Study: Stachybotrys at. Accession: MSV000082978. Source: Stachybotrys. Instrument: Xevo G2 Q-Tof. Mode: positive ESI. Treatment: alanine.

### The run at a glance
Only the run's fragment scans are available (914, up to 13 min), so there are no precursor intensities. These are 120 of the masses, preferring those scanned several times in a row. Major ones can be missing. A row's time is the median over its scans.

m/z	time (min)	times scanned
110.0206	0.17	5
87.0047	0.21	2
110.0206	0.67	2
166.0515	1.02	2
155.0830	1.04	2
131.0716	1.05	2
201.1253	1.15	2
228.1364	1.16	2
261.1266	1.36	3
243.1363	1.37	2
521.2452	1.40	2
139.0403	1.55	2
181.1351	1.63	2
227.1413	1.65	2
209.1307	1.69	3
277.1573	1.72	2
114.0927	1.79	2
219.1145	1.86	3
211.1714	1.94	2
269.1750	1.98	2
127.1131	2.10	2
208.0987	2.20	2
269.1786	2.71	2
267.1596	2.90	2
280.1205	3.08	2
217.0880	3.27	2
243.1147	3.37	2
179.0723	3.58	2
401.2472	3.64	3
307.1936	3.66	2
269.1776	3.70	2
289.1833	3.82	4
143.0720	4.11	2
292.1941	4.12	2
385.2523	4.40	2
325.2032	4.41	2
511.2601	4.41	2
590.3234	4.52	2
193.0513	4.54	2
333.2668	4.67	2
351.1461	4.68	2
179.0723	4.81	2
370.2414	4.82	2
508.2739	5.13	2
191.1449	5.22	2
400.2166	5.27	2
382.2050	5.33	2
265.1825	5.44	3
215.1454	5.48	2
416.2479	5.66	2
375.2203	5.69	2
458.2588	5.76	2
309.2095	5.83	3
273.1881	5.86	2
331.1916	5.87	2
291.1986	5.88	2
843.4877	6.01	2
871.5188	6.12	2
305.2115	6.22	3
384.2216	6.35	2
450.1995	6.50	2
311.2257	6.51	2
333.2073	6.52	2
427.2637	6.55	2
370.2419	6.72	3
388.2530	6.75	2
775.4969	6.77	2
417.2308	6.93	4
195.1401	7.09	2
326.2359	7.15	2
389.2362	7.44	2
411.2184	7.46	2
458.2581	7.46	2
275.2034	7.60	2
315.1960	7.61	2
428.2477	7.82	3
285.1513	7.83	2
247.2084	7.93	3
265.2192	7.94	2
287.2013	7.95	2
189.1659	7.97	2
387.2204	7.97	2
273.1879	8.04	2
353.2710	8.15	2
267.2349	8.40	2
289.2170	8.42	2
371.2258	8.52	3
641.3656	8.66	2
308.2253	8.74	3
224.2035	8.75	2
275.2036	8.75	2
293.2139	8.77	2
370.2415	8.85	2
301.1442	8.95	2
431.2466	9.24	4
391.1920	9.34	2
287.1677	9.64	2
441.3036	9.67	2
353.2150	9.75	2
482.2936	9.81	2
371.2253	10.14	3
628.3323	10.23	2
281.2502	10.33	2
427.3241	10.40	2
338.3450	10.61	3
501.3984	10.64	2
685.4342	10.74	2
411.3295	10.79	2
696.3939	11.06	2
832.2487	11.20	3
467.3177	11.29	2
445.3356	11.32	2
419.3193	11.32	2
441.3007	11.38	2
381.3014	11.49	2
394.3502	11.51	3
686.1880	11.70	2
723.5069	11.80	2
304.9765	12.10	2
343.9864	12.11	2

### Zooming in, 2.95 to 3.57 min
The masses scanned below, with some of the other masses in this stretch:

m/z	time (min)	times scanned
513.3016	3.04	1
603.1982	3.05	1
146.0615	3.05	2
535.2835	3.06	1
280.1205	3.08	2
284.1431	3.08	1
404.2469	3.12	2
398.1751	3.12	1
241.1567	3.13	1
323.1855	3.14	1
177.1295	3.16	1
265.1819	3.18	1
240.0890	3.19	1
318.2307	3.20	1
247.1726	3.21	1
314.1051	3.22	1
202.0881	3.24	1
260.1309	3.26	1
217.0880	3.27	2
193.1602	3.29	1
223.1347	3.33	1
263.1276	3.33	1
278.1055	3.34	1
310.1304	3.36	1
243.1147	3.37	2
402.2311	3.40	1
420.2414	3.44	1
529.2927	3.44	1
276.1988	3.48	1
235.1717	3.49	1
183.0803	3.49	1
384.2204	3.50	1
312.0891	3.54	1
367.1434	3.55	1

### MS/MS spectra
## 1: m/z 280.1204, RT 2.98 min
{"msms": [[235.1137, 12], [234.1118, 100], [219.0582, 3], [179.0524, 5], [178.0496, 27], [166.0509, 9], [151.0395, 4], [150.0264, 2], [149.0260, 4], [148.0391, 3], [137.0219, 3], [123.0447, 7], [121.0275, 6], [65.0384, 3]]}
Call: Ion C14H18NO5+, likely [M+H]+ of C14H17NO5; structure open. (p = 0.97).
Fragment ions: 234.1118 C13H16NO3+; 178.0496 C9H8NO3+; 151.0395 C8H7O3+; 123.0447 C7H7O2+; 121.0275 C7H5O2+
Possible structures for C14H17NO5 [M+H]+ (probability): CC(C)CC(C(=O)O)N1Cc2c(O)cc(O)cc2C1=O (in silico) 0.12; something else 0.88

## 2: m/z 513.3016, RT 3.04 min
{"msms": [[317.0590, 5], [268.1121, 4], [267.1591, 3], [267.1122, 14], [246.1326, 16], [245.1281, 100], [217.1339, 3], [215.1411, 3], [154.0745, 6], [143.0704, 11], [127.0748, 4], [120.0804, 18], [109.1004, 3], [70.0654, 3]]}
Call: Fragments with one fitting formula: 143.0704 C7H11O3+, 120.0804 C8H10N+. Often a marker: 120.0804 (phenylalanine immonium); isomers are possible.

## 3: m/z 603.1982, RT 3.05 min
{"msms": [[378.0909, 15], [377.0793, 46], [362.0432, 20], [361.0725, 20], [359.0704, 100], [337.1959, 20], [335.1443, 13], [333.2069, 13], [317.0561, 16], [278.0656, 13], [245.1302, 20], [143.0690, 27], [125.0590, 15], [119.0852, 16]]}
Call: Fragments with one fitting formula: 119.0852 C9H11+.

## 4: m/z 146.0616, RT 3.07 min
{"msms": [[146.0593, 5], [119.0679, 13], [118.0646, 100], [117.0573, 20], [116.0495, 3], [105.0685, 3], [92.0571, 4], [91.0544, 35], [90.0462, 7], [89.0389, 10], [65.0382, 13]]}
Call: Composition C9H8NO+; not identified further. (p = 1.00).
Fragment ions: 146.0593 C9H8NO+ (precursor); 118.0646 C8H8N+; 117.0573 C8H7N+•; 91.0544 C7H7+; 89.0389 C7H5+; 65.0382 C5H5+

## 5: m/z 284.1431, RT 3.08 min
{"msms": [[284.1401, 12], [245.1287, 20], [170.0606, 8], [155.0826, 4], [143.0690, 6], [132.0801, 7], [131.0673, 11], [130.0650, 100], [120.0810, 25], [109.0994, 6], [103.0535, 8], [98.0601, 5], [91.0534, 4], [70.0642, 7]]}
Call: [M+H]+ of C16H17N3O2; probably cyclo(L-Trp-L-Pro), O=C1NC(Cc2c[nH]c3ccccc23)C(=O)N2CCCC12 or a near isomer. (p = 0.76). Likely class: Carboxylic acids and derivatives.
Fragment ions: 284.1401 C16H18N3O2+ (precursor); 245.1287 C14H17N2O2+; 170.0606 C11H8NO+; 132.0801 C9H10N+; 130.0650 C9H8N+; 120.0810 C8H10N+; 103.0535 C8H7+; 98.0601 C5H8NO+; 91.0534 C7H7+; 70.0642 C4H8N+

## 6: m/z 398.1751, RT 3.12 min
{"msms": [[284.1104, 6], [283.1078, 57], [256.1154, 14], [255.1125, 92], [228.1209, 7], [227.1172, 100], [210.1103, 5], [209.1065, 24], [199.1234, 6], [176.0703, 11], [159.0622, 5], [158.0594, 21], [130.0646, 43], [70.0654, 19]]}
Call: Ion C21H24N3O5+, likely [M+H]+ of C21H23N3O5; structure open. (p = 0.90).
Fragment ions: 283.1078 C16H15N2O3+; 255.1125 C15H15N2O2+; 227.1172 C14H15N2O+; 209.1065 C14H13N2+; 199.1234 C13H15N2+; 176.0703 C10H10NO2+; 158.0594 C10H8NO+; 130.0646 C9H8N+; 70.0654 C4H8N+

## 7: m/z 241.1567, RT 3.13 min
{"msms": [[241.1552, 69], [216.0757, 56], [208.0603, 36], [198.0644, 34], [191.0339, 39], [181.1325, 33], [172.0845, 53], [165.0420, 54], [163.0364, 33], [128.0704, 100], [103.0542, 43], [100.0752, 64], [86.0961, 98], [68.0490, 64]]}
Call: Ion C12H21N2O3+, likely [M+H]+ of C12H20N2O3; structure open. (p = 0.72).
Fragment ions: 241.1552 C12H21N2O3+ (precursor); 181.1325 C10H17N2O+; 128.0704 C6H10NO2+; 103.0542 C8H7+; 100.0752 C5H10NO+; 86.0961 C5H12N+; 68.0490 C4H6N+

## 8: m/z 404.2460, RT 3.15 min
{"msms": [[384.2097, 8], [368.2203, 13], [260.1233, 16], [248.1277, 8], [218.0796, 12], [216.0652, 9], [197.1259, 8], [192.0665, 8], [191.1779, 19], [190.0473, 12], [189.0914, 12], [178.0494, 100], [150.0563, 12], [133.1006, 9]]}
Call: Ion C23H34NO5+, likely [M+H]+ of C23H33NO5; structure open. (p = 0.97).
Fragment ions: 368.2203 C23H30NO3+; 248.1277 C14H18NO3+; 218.0796 C12H12NO3+; 216.0652 C12H10NO3+; 192.0665 C10H10NO3+; 191.1779 C14H23+; 189.0914 C12H13O2+; 178.0494 C9H8NO3+; 133.1006 C10H13+
Possible structures for C23H33NO5 [M+H]+ (probability): Chartarutine A, CC(=CCc1c(O)cc2c(c1O)CNC2=O)CCC=C(C)CCC(O)C(C)(C)O 0.13; CC(=CCCC1(C)Oc2c(c(O)cc3c2CNC3=O)CC1O)CCCC(C)(C)O 0.05; CC1CCC2C(C)(C)C(O)CCC2(C)C12Cc1c(O)c(O)c3c(c1O2)CNC3O (in silico) 0.05; something else 0.77

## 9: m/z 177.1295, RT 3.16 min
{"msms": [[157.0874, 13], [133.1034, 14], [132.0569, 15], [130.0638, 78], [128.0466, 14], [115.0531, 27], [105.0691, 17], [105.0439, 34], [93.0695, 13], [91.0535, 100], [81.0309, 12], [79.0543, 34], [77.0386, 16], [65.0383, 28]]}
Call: Fragments with one fitting formula: 79.0543 C6H7+.

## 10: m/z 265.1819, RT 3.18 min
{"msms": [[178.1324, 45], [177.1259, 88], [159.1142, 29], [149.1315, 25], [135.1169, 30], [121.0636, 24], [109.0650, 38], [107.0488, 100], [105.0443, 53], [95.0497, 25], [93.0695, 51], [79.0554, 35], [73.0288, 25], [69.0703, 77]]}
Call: Composition C16H25O3+; not identified further. (p = 0.99).
Fragment ions: 177.1259 C12H17O+; 149.1315 C11H17+; 135.1169 C10H15+; 121.0636 C8H9O+; 109.0650 C7H9O+; 107.0488 C7H7O+; 95.0497 C6H7O+; 93.0695 C7H9+; 73.0288 C3H5O2+; 69.0703 C5H9+

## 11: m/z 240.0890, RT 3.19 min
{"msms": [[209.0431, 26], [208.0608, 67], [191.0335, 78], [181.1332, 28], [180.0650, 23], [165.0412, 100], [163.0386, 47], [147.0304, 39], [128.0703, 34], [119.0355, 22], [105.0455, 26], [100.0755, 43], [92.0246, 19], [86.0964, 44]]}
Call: Composition C11H14NO5+; not identified further. (p = 0.90).
Fragment ions: 209.0431 C10H9O5+; 208.0608 C10H10NO4+; 191.0335 C10H7O4+; 180.0650 C9H10NO3+; 165.0412 C8H7NO3+•; 163.0386 C9H7O3+; 147.0304 C8H5NO2+•; 128.0703 C6H10NO2+; 119.0355 C7H5NO+•; 100.0755 C5H10NO+; 92.0246 C6H4O+•

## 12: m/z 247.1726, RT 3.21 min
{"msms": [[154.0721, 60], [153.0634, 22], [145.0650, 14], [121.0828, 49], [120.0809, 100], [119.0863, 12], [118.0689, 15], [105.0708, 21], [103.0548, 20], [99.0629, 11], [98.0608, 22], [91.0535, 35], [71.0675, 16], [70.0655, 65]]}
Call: No confident match or formula.

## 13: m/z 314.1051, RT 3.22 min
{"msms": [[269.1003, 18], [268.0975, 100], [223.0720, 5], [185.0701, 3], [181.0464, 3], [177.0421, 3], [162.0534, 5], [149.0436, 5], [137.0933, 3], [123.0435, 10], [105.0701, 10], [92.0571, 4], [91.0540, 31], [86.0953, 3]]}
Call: Ion C17H16NO5+, likely [M+H]+ of C17H15NO5; structure open. (p = 0.81).
Fragment ions: 268.0975 C16H14NO3+; 149.0436 C5H9O5+; 123.0435 C7H7O2+; 105.0701 C8H9+; 91.0540 C7H7+

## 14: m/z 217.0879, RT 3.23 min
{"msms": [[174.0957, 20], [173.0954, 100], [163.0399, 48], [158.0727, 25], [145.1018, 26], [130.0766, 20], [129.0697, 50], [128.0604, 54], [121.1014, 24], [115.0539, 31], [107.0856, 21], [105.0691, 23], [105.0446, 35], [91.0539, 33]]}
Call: Composition C13H13O3+; not identified further.

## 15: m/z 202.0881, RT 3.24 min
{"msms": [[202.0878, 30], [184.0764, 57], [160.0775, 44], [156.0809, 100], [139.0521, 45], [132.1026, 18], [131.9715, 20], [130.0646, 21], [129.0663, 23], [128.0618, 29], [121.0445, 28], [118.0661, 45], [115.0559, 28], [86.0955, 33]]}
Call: Neutral losses: H2O to 184.0764, CH2O2 to 156.0809. Fragments with one fitting formula: 156.0809 C11H10N+, 86.0955 C5H12N+. Often a marker: 86.0955 (leucine or isoleucine immonium); isomers are possible.

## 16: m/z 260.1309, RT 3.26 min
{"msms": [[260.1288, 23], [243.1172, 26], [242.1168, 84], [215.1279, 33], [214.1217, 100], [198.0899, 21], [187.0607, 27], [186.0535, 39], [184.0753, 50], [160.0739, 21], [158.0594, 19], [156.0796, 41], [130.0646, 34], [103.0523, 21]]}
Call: Formula only (level 4): C15H17NO3, [M+H]+.
Fragment ions: 260.1288 C15H18NO3+ (precursor); 242.1168 C15H16NO2+; 214.1217 C14H16NO+; 198.0899 C13H12NO+; 186.0535 C11H8NO2+; 184.0753 C12H10NO+; 158.0594 C10H8NO+; 156.0796 C11H10N+; 130.0646 C9H8N+

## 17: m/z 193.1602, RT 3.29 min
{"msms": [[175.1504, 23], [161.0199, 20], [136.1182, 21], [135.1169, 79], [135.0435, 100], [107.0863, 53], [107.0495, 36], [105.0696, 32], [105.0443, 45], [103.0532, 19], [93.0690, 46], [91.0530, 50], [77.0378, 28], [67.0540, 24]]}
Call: Ion C13H21O+, likely [M+H]+ of C13H20O; structure open.

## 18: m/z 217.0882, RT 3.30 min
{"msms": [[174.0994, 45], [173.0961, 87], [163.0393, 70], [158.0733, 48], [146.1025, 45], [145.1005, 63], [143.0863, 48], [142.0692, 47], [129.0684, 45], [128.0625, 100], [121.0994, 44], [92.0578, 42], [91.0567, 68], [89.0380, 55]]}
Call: Neutral losses: CO2 to 173.0961, C2H2O3 to 143.0863. Tentative formulas, best first: C13H13O3+ 0.89. Assuming C13H13O3+: fragments: 173.0961 C12H13O+, 163.0393 C9H7O3+, 145.1005 C11H13+, 143.0863 C11H11+, 89.0380 C7H5+.

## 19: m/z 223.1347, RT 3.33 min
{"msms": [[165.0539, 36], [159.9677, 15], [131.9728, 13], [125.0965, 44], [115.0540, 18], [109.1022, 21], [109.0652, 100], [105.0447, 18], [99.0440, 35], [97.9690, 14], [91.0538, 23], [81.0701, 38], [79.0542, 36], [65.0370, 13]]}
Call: Ion C13H19O3+, likely [M+H]+ of C13H18O3; structure open. (p = 0.84).
Fragment ions: 165.0539 C9H9O3+; 125.0965 C8H13O+; 115.0540 C9H7+; 109.0652 C7H9O+; 99.0440 C5H7O2+; 91.0538 C7H7+; 81.0701 C6H9+; 79.0542 C6H7+

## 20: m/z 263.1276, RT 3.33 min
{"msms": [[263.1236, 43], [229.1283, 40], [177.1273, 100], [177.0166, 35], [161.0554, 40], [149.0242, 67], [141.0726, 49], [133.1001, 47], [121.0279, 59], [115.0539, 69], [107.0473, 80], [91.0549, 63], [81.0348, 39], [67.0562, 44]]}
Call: Tentative composition C13H20NaO4+. (p = 0.82).
Fragment ions: 263.1236 C13H20NaO4+ (precursor); 177.1273 C12H17O+; 177.0166 C7H6NaO4+; 133.1001 C10H13+; 121.0279 C7H5O2+; 115.0539 C9H7+; 107.0473 C5H8NaO+; 91.0549 C7H7+

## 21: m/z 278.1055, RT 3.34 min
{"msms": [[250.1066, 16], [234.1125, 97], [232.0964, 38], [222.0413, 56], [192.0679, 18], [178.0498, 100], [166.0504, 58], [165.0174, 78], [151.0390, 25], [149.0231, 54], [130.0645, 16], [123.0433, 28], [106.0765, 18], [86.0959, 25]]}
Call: Composition C14H16NO5+; not identified further. (p = 0.95).
Fragment ions: 250.1066 C13H16NO4+; 234.1125 C13H16NO3+; 232.0964 C13H14NO3+; 178.0498 C9H8NO3+; 166.0504 C8H8NO3+; 165.0174 C8H5O4+; 151.0390 C8H7O3+; 149.0231 C8H5O3+; 130.0645 C9H8N+; 123.0433 C7H7O2+; 106.0765 C8H10+•

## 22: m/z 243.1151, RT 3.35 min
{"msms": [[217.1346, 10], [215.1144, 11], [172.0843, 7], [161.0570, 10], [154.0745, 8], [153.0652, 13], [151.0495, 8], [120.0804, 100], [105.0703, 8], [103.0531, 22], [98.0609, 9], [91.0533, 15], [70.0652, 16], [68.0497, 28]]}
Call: Composition C14H15N2O2+; not identified further. (p = 0.98).
Fragment ions: 153.0652 C7H9N2O2+; 151.0495 C7H7N2O2+; 120.0804 C8H10N+; 105.0703 C8H9+; 103.0531 C8H7+; 98.0609 C5H8NO+; 91.0533 C7H7+; 70.0652 C4H8N+; 68.0497 C4H6N+
Possible structures (probability): cyclo(-L-Phe-D-6-Hyp), O=C1C(Cc2ccccc2)N=C(O)C2(O)CCCN12 as [M+H-H2O]+ 0.28; cyclo(6,7-en-Pro-Phe), O=C1NC(Cc2ccccc2)C(=O)N2CCC=C12 as [M+H]+ 0.09; 3S-hydroxylcyclo(S-Pro-S-Phe), O=C1NC(Cc2ccccc2)C(=O)N2C(O)CCC12 as [M+H-H2O]+ 0.08; something else 0.55

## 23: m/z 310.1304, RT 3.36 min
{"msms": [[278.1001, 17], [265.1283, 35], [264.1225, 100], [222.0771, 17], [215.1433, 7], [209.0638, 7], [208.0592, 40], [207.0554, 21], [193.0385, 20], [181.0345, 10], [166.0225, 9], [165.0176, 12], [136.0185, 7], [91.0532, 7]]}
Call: [M+H]+ of C15H19NO6; probably Azacoccone F, Cc1c(O)c(O)c(O)c2c1C(=O)N(C(CC(C)C)C(=O)O)C2 or a near isomer. (p = 0.73). Likely class: Carboxylic acids and derivatives.
Fragment ions: 278.1001 C14H16NO5+; 264.1225 C14H18NO4+; 222.0771 C11H12NO4+; 208.0592 C10H10NO4+; 165.0176 C8H5O4+; 91.0532 C7H7+
Possible structures for C15H19NO6 [M+H]+ (probability): Azacoccone F, Cc1c(O)c(O)c(O)c2c1C(=O)N(C(CC(C)C)C(=O)O)C2 0.19; Cc1c(O)c(O)c(O)c2c1CN(C(CC(C)C)C(=O)O)C2=O 0.12; something else 0.69

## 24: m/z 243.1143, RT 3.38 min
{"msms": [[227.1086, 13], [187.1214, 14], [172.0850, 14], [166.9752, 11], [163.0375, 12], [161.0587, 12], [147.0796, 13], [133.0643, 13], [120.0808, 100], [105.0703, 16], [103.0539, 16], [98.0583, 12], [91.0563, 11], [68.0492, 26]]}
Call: Ion C14H15N2O2+, likely [M+H]+ of C14H14N2O2; structure open. (p = 0.72).
Fragment ions: 187.1214 C12H15N2+; 161.0587 C10H9O2+; 147.0796 C10H11O+; 133.0643 C9H9O+; 120.0808 C8H10N+; 105.0703 C8H9+; 103.0539 C8H7+; 68.0492 C4H6N+

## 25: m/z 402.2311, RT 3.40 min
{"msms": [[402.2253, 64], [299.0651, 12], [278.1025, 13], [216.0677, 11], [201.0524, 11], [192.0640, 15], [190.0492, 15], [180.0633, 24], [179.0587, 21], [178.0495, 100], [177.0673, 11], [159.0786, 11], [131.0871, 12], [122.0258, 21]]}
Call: Ion C23H32NO5+, likely [M+H]+ of C23H31NO5; structure open. (p = 0.82).
Fragment ions: 402.2253 C23H32NO5+ (precursor); 278.1025 C14H16NO5+; 192.0640 C10H10NO3+; 190.0492 C10H8NO3+; 178.0495 C9H8NO3+
Possible structures for C23H31NO5 [M+H]+ (probability): Chartarlactam J, CC1CCC2C(C)(C)C(O)C(O)CC2(C)C12Cc1c(O)cc3c(c1O2)CN=C3O 0.10; something else 0.90

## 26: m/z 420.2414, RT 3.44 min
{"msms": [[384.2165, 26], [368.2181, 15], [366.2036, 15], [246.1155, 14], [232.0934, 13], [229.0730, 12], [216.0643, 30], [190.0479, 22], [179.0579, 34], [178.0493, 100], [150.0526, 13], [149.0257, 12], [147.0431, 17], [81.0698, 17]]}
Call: Tentative composition C23H34NO6+. (p = 0.54).
Fragment ions: 384.2165 C23H30NO4+; 368.2181 C20H32O6+•; 229.0730 C13H11NO3+•; 216.0643 C12H10NO3+; 179.0579 C9H9NO3+•; 178.0493 C9H8NO3+; 147.0431 C9H7O2+; 81.0698 C6H9+
Possible structures for C23H33NO6 [M+H]+ (probability): CC(=CCCC1(C)Oc2c(c(O)cc3c2CNC3=O)CC1O)CCC(O)C(C)(C)O (in silico) 0.11; something else 0.89

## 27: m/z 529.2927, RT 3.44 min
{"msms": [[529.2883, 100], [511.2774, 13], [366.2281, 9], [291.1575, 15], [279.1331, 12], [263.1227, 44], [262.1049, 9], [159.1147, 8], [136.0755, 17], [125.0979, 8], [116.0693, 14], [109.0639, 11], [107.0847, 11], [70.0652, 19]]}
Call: Neutral losses: H2O to 511.2774. Fragments with one fitting formula: 116.0693 C5H10NO2+, 107.0847 C8H11+, 70.0652 C4H8N+. Often a marker: 70.0652 (proline immonium); isomers are possible.

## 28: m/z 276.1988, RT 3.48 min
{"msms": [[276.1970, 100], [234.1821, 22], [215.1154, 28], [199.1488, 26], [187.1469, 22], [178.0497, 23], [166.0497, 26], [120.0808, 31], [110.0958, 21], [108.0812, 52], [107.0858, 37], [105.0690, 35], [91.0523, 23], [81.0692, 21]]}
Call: Ion C17H26NO2+, likely [M+H]+ of C17H25NO2; structure open. (p = 0.80).
Fragment ions: 276.1970 C17H26NO2+ (precursor); 199.1488 C15H19+; 187.1469 C14H19+; 120.0808 C8H10N+; 110.0958 C7H12N+; 108.0812 C7H10N+; 107.0858 C8H11+; 105.0690 C8H9+; 81.0692 C6H9+

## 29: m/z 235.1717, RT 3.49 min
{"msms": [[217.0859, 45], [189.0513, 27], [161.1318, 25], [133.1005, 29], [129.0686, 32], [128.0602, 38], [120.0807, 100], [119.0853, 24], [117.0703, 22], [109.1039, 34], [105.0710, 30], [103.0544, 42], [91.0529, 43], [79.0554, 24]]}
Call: No annotation.

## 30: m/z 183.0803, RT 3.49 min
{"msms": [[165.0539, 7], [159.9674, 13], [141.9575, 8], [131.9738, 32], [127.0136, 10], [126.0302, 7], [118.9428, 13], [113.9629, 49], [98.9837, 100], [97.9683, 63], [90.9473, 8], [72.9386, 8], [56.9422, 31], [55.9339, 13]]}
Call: Tentative composition C6H16O4P+. This spectrum alone may not be enough to confirm it. Some main peaks are unassigned, so the spectrum may be mixed.

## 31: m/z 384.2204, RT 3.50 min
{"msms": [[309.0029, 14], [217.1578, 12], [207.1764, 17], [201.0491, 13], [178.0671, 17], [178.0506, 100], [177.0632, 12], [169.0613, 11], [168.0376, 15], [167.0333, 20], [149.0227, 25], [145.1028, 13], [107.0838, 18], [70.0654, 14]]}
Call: Ion C23H30NO4+, likely [M+H]+ of C23H29NO4; structure open.

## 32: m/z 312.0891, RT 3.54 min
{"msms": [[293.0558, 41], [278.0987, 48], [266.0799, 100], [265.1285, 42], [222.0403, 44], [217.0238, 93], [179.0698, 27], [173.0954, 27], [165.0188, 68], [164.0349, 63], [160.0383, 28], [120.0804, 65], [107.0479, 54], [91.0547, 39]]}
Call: Tentative composition C17H14NO5+.

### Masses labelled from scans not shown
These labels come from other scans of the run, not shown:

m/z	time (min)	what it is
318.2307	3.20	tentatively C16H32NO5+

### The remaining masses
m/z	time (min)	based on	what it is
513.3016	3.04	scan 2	not assigned
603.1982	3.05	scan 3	not assigned
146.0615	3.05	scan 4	C9H8NO+
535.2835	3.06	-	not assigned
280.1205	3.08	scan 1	probably C14H17NO5 [M+H]+
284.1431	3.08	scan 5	likely cyclo(L-Trp-L-Pro) or an isomer, C16H17N3O2 [M+H]+
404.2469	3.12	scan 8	probably C23H33NO5 [M+H]+
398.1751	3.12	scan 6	probably C21H23N3O5 [M+H]+
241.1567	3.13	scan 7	probably C12H20N2O3 [M+H]+
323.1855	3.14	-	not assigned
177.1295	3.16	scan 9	not assigned
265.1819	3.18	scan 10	C16H25O3+
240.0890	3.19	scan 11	C11H14NO5+
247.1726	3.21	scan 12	not assigned
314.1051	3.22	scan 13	probably C17H15NO5 [M+H]+
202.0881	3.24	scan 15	not assigned
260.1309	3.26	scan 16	probably C15H17NO3 [M+H]+
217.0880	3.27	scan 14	probably C13H13O3+
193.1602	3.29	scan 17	probably C13H20O [M+H]+
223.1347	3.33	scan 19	probably C13H18O3 [M+H]+
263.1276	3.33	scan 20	tentatively C13H20NaO4+
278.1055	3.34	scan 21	C14H16NO5+
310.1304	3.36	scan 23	likely Azacoccone F or an isomer, C15H19NO6 [M+H]+
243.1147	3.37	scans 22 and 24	probably C14H14N2O2 [M+H]+
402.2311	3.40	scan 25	probably C23H31NO5 [M+H]+
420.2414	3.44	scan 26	tentatively C23H34NO6+
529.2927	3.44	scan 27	not assigned
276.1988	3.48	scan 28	probably C17H25NO2 [M+H]+
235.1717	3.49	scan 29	not assigned
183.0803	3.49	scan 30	tentatively C6H16O4P+ (the spectrum may be mixed)
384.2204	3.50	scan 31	probably C23H29NO4 [M+H]+
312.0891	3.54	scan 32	tentatively C17H14NO5+
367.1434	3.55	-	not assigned